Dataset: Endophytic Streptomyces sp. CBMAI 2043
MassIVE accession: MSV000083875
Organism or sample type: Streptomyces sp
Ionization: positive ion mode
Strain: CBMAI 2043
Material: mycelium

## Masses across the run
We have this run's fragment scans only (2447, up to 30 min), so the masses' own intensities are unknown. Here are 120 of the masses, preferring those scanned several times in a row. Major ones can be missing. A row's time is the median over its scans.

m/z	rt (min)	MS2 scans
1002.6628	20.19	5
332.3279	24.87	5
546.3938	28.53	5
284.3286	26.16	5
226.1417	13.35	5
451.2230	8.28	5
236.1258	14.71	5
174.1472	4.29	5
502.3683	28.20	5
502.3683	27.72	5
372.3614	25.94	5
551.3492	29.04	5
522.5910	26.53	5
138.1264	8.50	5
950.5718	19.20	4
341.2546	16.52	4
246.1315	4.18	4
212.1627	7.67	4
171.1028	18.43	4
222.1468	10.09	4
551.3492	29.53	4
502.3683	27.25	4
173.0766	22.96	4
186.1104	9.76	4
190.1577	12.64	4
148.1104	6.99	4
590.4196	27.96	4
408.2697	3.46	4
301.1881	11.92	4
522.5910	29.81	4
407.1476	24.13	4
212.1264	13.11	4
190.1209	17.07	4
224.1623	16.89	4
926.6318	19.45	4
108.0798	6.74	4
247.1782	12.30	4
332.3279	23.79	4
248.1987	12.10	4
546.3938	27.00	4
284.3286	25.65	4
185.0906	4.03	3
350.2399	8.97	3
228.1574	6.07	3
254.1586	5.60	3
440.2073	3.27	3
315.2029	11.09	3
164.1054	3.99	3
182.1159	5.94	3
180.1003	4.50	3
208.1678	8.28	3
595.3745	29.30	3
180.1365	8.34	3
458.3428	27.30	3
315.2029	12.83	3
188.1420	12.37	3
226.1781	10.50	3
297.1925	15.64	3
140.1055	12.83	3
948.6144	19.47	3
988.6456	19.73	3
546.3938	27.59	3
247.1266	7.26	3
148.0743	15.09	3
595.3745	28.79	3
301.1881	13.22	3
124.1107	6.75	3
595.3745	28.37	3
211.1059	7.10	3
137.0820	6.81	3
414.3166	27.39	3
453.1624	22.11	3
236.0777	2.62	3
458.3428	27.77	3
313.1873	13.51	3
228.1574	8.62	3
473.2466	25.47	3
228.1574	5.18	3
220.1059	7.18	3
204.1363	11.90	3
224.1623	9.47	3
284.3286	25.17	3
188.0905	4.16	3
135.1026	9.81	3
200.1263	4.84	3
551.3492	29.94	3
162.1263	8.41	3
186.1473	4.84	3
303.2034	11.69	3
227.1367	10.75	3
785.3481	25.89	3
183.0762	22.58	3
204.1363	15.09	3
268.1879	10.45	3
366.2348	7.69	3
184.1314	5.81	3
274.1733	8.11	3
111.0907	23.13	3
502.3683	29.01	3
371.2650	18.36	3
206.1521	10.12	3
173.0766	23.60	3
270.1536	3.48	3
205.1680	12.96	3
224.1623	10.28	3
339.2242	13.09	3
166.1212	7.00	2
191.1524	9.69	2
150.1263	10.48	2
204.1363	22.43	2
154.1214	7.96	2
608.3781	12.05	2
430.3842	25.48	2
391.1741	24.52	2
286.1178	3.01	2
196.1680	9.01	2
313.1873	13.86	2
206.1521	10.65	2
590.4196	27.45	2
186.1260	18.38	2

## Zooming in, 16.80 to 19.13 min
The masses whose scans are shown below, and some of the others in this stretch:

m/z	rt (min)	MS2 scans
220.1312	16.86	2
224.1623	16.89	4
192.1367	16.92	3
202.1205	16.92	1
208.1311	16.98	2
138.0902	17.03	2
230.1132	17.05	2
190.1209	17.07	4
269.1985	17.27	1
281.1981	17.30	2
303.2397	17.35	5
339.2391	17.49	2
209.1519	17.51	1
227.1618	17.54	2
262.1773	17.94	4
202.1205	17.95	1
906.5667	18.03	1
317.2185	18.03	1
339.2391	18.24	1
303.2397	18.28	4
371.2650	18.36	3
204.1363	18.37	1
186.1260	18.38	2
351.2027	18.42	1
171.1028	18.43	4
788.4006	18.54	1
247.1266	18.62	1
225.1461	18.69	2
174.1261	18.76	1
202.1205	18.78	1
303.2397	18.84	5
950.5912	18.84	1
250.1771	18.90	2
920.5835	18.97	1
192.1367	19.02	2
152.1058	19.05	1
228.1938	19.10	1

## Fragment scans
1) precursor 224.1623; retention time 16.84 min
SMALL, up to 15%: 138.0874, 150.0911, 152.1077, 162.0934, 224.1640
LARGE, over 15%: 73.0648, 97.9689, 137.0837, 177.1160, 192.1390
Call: C13H22NO2+; most likely C13H21NO2 as [M+H]+. No structure assigned.
Peaks:
73.0648: C4H9O+
137.0837: C8H11NO+•
150.0911: C9H12NO+ loss of C4H10O
152.1077: C9H14NO+ loss of C4H8O
192.1390: C12H18NO+ loss of CH4O
224.1640: precursor

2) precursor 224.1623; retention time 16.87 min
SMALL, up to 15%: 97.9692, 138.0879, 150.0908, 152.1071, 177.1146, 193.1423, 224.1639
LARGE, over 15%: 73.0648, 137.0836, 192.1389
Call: C13H22NO2+; most likely C13H21NO2 as [M+H]+. No structure assigned.
Peaks:
73.0648: C4H9O+
137.0836: C8H11NO+•
150.0908: C9H12NO+ loss of C4H10O
152.1071: C9H14NO+ loss of C4H8O
192.1389: C12H18NO+ loss of CH4O
224.1639: precursor

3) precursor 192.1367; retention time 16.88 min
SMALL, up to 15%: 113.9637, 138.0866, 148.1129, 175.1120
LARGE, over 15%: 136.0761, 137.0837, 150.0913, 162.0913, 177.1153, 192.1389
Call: Ion formula C12H18NO+; adduct and structure open.
Peaks:
136.0761: C8H10NO+ loss of C4H8
137.0837: C8H11NO+•
148.1129: C10H14N+ loss of C2H4O
150.0913: C9H12NO+ loss of C3H6
162.0913: C10H12NO+ loss of C2H6
175.1120: C12H15O+ loss of NH3
177.1153: C11H15NO+•
192.1389: precursor

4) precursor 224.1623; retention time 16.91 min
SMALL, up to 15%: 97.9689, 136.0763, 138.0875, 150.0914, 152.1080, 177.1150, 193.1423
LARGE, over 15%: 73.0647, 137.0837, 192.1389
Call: C13H22NO2+; most likely C13H21NO2 as [M+H]+. No structure assigned.
Peaks:
73.0647: C4H9O+
136.0763: C8H10NO+ loss of C5H12O
137.0837: C8H11NO+•
150.0914: C9H12NO+ loss of C4H10O
192.1389: C12H18NO+ loss of CH4O

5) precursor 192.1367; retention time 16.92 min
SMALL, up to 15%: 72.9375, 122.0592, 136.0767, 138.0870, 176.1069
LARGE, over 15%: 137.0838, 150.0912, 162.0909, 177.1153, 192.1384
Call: Ion formula C12H18NO+; adduct and structure open.
Peaks:
122.0592: C7H8NO+ loss of C5H10
136.0767: C8H10NO+ loss of C4H8
137.0838: C8H11NO+•
150.0912: C9H12NO+ loss of C3H6
162.0909: C10H12NO+ loss of C2H6
176.1069: C11H14NO+ loss of CH4
177.1153: C11H15NO+•
192.1384: precursor

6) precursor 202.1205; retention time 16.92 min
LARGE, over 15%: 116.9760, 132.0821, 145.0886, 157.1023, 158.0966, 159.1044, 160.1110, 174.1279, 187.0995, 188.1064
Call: C13H16NO+; most likely C13H15NO as [M+H]+. No structure assigned.
Peaks:
145.0886: C10H11N+•
158.0966: C11H12N+ loss of C2H4O
159.1044: C11H13N+•
174.1279: C12H16N+ loss of CO
187.0995: C12H13NO+•
188.1064: C12H14NO+ loss of CH2

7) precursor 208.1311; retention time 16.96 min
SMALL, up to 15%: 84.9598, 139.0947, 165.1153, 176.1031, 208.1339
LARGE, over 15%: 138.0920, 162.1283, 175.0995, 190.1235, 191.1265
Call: Ion formula C12H18NO2+; adduct and structure open.
Peaks:
138.0920: C8H12NO+ loss of C4H6O
162.1283: C11H16N+ loss of CH2O2
175.0995: C11H13NO+•
190.1235: C12H16NO+ loss of H2O
208.1339: precursor

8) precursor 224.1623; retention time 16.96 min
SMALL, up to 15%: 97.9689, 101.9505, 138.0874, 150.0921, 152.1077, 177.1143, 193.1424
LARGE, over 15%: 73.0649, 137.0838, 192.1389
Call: C13H22NO2+; most likely C13H21NO2 as [M+H]+. No structure assigned.
Peaks:
73.0649: C4H9O+
137.0838: C8H11NO+•
150.0921: C9H12NO+ loss of C4H10O
152.1077: C9H14NO+ loss of C4H8O
192.1389: C12H18NO+ loss of CH4O

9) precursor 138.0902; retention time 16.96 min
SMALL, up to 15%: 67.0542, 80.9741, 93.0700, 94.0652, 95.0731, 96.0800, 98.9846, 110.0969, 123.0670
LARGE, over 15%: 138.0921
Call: C8H12NO+; most likely C8H11NO as [M+H]+. No structure assigned. Class: Pyridines and derivatives.
Peaks:
67.0542: C5H7+ loss of C3H5NO
93.0700: C7H9+ loss of CH3NO
94.0652: C6H8N+ loss of C2H4O
96.0800: C6H10N+ loss of C2H2O
110.0969: C7H12N+ loss of CO
123.0670: C7H9NO+•
138.0921: precursor

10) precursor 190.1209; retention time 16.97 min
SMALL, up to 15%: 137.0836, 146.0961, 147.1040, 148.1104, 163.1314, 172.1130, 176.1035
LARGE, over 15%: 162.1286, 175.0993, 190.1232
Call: Ion formula C12H16NO+; adduct and structure open.
Peaks:
137.0836: C8H11NO+•
146.0961: C10H12N+ loss of C2H4O
147.1040: C10H13N+•
162.1286: C11H16N+ loss of CO
172.1130: C12H14N+ loss of H2O
175.0993: C11H13NO+•
190.1232: precursor

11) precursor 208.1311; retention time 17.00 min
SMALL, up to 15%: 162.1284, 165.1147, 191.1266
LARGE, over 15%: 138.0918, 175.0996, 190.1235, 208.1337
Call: Ion formula C12H18NO2+; adduct and structure open.
Peaks:
138.0918: C8H12NO+ loss of C4H6O
162.1284: C11H16N+ loss of CH2O2
175.0996: C11H13NO+•
190.1235: C12H16NO+ loss of H2O
208.1337: precursor

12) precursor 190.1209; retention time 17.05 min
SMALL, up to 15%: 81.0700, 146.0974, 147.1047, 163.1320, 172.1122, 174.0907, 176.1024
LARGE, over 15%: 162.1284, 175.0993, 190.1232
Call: Ion formula C12H16NO+; adduct and structure open.
Peaks:
81.0700: C6H9+
146.0974: C10H12N+ loss of C2H4O
147.1047: C10H13N+•
162.1284: C11H16N+ loss of CO
172.1122: C12H14N+ loss of H2O
174.0907: C11H12NO+ loss of CH4
175.0993: C11H13NO+•
190.1232: precursor

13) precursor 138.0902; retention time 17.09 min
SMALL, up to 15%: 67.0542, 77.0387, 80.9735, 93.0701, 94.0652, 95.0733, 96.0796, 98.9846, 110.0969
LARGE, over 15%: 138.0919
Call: C8H12NO+; most likely C8H11NO as [M+H]+. No structure assigned. Class: Pyridines and derivatives.
Peaks:
67.0542: C5H7+ loss of C3H5NO
77.0387: C6H5+ loss of C2H7NO
93.0701: C7H9+ loss of CH3NO
94.0652: C6H8N+ loss of C2H4O
110.0969: C7H12N+ loss of CO
138.0919: precursor

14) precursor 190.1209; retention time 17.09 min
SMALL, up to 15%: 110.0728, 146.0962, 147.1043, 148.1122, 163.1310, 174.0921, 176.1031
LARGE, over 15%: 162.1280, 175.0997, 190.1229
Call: C12H16NO+; most likely C12H15NO as [M+H]+. No structure assigned.
Peaks:
146.0962: C10H12N+ loss of C2H4O
147.1043: C10H13N+•
148.1122: C10H14N+ loss of C2H2O
162.1280: C11H16N+ loss of CO
174.0921: C11H12NO+ loss of CH4
175.0997: C11H13NO+•
190.1229: precursor

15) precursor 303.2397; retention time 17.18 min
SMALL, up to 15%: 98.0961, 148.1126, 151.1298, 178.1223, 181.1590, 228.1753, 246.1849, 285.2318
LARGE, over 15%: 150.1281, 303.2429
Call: Formula only (level 4): C19H30N2O, [M+H]+.
Peaks:
98.0961: C6H12N+
148.1126: C10H14N+
150.1281: C10H16N+
178.1223: C11H16NO+
181.1590: C12H21O+
228.1753: C16H22N+ loss of C3H9NO
246.1849: C16H24NO+ loss of C3H7N
285.2318: C19H29N2+ loss of H2O
303.2429: precursor

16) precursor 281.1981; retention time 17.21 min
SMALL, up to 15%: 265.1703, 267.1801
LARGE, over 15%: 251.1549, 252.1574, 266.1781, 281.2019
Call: Ion formula C19H25N2+; adduct and structure open.
Peaks:
251.1549: C17H19N2+ loss of C2H6
265.1703: C18H21N2+ loss of CH4
266.1781: C18H22N2+•
281.2019: precursor

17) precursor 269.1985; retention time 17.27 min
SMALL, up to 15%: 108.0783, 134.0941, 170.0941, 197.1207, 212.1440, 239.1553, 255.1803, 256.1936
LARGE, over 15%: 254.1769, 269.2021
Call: C18H25N2+; most likely C18H24N2 as [M+H]+. No structure assigned.
Possible structures for C18H24N2 [M+H]+ (probability):
4-tert-butyl-2-(4-tert-butyl-2-pyridinyl)pyridine, CC(C)(C)c1ccnc(-c2cc(C(C)(C)C)ccn2)c1 (20%)
CC1=NC(C)C(C)c2c1[nH]c1c(C)c(C)c(C)c(C)c21 (4%)
none of these (76%)
Peaks:
197.1207: C14H15N+•
212.1440: C15H18N+ loss of C3H7N
239.1553: C16H19N2+ loss of C2H6
254.1769: C17H22N2+•
256.1936: C17H24N2+•
269.2021: precursor

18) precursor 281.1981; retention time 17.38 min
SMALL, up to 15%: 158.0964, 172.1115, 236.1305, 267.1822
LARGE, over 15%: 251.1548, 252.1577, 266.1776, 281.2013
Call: Ion formula C19H25N2+; adduct and structure open.
Peaks:
251.1548: C17H19N2+ loss of C2H6
266.1776: C18H22N2+•
281.2013: precursor

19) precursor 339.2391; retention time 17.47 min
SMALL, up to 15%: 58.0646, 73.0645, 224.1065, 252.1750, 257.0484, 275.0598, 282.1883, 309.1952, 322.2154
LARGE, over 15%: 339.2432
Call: Mass differences fit NH3 to 322.2154. By mass alone: 58.0646 C3H8N+. No formula scored well. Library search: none.

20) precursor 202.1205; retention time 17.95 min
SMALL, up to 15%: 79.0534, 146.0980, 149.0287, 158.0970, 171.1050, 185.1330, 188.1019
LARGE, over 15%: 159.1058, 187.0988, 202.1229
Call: C13H16NO+; most likely C13H15NO as [M+H]+. No structure assigned.
Peaks:
79.0534: C6H7+
158.0970: C11H12N+ loss of C2H4O
171.1050: C12H13N+•
187.0988: C12H13NO+•
202.1229: precursor

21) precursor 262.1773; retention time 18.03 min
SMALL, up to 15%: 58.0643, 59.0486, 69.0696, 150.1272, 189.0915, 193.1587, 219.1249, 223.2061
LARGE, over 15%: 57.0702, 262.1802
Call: Ion formula C16H24NO2+; adduct and structure open.
Peaks:
57.0702: C4H9+
58.0643: C3H8N+
59.0486: C3H7O+
69.0696: C5H9+
150.1272: C10H16N+
189.0915: C12H13O2+ loss of C4H11N
193.1587: C13H21O+ loss of C3H3NO
219.1249: C13H17NO2+•
262.1802: precursor

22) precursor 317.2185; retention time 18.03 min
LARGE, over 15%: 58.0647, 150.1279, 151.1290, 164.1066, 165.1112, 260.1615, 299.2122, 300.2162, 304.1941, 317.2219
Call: By mass alone: 150.1279 C10H16N+, 58.0647 C3H8N+. Formula candidates: C19H29N2O2+ 0.08. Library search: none.

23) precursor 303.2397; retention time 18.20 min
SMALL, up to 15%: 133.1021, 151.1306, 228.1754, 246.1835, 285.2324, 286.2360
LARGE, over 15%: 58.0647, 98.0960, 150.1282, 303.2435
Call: C19H31N2O+ fits the precursor's mass; [M+H]+ of C19H30N2O. Structure not assigned.
Peaks:
58.0647: C3H8N+
98.0960: C6H12N+
133.1021: C10H13+
150.1282: C10H16N+
228.1754: C16H22N+ loss of C3H9NO
285.2324: C19H29N2+ loss of H2O
303.2435: precursor

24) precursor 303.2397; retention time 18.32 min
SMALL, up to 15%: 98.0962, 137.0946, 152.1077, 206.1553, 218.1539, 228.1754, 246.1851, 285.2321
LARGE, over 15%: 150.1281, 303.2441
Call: Level 4: C19H30N2O | [M+H]+.
Peaks:
98.0962: C6H12N+
150.1281: C10H16N+
152.1077: C9H14NO+
218.1539: C14H20NO+ loss of C5H11N
228.1754: C16H22N+ loss of C3H9NO
246.1851: C16H24NO+ loss of C3H7N
285.2321: C19H29N2+ loss of H2O
303.2441: precursor

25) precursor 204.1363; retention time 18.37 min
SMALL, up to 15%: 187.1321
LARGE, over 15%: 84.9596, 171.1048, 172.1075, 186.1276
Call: C13H18NO+; most likely C13H17NO as [M+H]+. No structure assigned. Class: Indoles and derivatives.
Peaks:
171.1048: C12H13N+•
186.1276: C13H16N+ loss of H2O

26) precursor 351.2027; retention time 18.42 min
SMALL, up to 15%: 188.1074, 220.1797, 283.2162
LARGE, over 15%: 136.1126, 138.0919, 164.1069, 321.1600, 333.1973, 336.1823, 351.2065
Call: By mass alone: 138.0919 C8H12NO+, 136.1126 C9H14N+. Formula candidates: C22H27N2O2+ 0.38. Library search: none.

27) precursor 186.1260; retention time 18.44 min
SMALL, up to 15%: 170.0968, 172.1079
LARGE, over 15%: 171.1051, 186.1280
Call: Elutes with scan 25, and together they fit one molecule, C13H17NO, as [M+H]+ there and [M+H-H2O]+ here. So this ion is probably C13H16N+.
Peaks:
170.0968: C12H12N+ loss of CH4
171.1051: C12H13N+•
186.1280: precursor

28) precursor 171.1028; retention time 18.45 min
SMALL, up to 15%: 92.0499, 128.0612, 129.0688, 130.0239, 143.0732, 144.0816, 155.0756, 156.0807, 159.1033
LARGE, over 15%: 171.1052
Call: Mass differences fit C2H4 to 143.0732. By mass alone: 156.0807 C11H10N+, 92.0499 C6H6N+. No formula scored well. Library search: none.

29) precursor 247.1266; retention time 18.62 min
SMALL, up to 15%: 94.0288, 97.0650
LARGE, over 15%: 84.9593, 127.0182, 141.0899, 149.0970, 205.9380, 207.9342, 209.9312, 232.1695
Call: No formula scored well. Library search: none.

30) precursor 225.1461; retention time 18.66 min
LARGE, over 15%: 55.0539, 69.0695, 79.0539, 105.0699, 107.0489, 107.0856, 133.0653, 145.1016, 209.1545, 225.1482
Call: Ion formula C13H21O3+; adduct and structure open.
Possible structures for C13H20O3 [M+H]+ (probability):
Methyl jasmonate, CCC=CCC1C(=O)CCC1CC(=O)OC (13%)
CCC=CCC1C(=O)CCC1CCC(=O)O (11%)
none of these (76%)
Peaks:
55.0539: C4H7+
69.0695: C5H9+
79.0539: C6H7+
105.0699: C8H9+
107.0489: C7H7O+
107.0856: C8H11+
145.1016: C11H13+
225.1482: precursor

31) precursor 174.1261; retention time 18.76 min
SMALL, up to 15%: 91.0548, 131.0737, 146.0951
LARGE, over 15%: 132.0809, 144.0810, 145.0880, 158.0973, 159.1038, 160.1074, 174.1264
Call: Ion formula C12H16N+; adduct and structure open.
Peaks:
91.0548: C7H7+ loss of C5H9N
131.0737: C9H9N+•
132.0809: C9H10N+ loss of C3H6
144.0810: C10H10N+ loss of C2H6
145.0880: C10H11N+•
158.0973: C11H12N+ loss of CH4
159.1038: C11H13N+•
174.1264: precursor

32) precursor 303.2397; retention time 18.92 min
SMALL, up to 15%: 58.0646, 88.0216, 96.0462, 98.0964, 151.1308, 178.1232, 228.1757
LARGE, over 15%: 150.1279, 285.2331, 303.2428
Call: By mass alone: 150.1279 C10H16N+, 98.0964 C6H12N+, 58.0646 C3H8N+. Formula candidates: C19H31N2O+ 0.36. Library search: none.

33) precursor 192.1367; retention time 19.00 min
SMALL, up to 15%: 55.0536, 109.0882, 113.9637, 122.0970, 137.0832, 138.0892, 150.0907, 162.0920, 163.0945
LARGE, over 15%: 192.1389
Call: Ion formula C12H18NO+; adduct and structure open.
Peaks:
55.0536: C4H7+
122.0970: C8H12N+ loss of C4H6O
137.0832: C8H11NO+•
150.0907: C9H12NO+ loss of C3H6
162.0920: C10H12NO+ loss of C2H6
192.1389: precursor

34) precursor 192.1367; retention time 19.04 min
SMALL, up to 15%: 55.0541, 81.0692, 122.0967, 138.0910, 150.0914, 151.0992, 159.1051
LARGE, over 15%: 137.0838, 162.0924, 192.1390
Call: Ion formula C12H18NO+; adduct and structure open.
Peaks:
55.0541: C4H7+
81.0692: C6H9+
122.0967: C8H12N+ loss of C4H6O
137.0838: C8H11NO+•
138.0910: C8H12NO+ loss of C4H6
150.0914: C9H12NO+ loss of C3H6
151.0992: C9H13NO+•
159.1051: C11H13N+•
162.0924: C10H12NO+ loss of C2H6
192.1390: precursor

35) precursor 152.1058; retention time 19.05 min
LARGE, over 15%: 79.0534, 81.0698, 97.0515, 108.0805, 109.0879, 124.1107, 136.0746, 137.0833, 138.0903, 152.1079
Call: C9H14NO+; most likely C9H13NO as [M+H]+. No structure assigned.
Peaks:
79.0534: C6H7+ loss of C3H7NO
81.0698: C6H9+ loss of C3H5NO
108.0805: C7H10N+ loss of C2H4O
137.0833: C8H11NO+•
152.1079: precursor

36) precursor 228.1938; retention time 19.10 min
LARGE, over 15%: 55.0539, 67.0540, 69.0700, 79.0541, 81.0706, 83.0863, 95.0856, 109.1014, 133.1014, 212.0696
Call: Ion formula C13H26NO2+; adduct and structure open.
Peaks:
55.0539: C4H7+
67.0540: C5H7+
69.0700: C5H9+
79.0541: C6H7+
81.0706: C6H9+
83.0863: C6H11+
95.0856: C7H11+
109.1014: C8H13+
133.1014: C10H13+

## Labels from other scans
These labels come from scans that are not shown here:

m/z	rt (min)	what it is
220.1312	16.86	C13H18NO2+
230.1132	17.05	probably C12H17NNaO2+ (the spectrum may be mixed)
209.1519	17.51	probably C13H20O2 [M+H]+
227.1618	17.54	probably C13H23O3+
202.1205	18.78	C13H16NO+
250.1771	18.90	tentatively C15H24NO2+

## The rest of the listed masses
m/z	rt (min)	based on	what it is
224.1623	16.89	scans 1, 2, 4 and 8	probably C13H21NO2 [M+H]+
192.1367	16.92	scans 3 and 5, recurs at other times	C12H18NO+ (perhaps background, or a peak's tail)
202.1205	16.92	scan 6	probably C13H15NO [M+H]+
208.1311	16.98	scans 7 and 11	C12H18NO2+
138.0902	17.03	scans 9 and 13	probably C8H11NO [M+H]+
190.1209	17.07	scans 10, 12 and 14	probably C12H15NO [M+H]+
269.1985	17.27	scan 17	probably C18H24N2 [M+H]+
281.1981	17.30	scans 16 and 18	C19H25N2+
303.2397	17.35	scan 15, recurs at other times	probably C19H30N2O [M+H]+ (perhaps background, or a peak's tail)
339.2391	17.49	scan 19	unknown
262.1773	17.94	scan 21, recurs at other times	C16H24NO2+ (perhaps background, or a peak's tail)
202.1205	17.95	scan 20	probably C13H15NO [M+H]+
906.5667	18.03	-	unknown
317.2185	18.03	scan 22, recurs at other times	unknown (perhaps background, or a peak's tail)
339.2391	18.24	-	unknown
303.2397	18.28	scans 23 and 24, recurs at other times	probably C19H30N2O [M+H]+ (perhaps background, or a peak's tail)
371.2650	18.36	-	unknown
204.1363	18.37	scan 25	probably C13H17NO [M+H]+
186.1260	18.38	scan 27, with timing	probably [M+H-H2O]+ of the molecule that gives 204.1363 (C13H17NO)
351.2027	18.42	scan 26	unknown
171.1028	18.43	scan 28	unknown
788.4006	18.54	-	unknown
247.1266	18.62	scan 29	unknown
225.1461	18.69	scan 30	C13H21O3+
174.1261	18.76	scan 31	C12H16N+
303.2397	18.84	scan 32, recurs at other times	unknown (perhaps background, or a peak's tail)
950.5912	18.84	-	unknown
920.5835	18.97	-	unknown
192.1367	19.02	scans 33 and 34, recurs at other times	C12H18NO+ (perhaps background, or a peak's tail)
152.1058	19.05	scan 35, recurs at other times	probably C9H13NO [M+H]+ (perhaps background, or a peak's tail)
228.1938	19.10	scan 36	C13H26NO2+

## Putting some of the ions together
- At 18.37 min, 2 masses probably come from one molecule, C13H17NO: 204.1363 [M+H]+ and 186.1260 [M+H-H2O]+.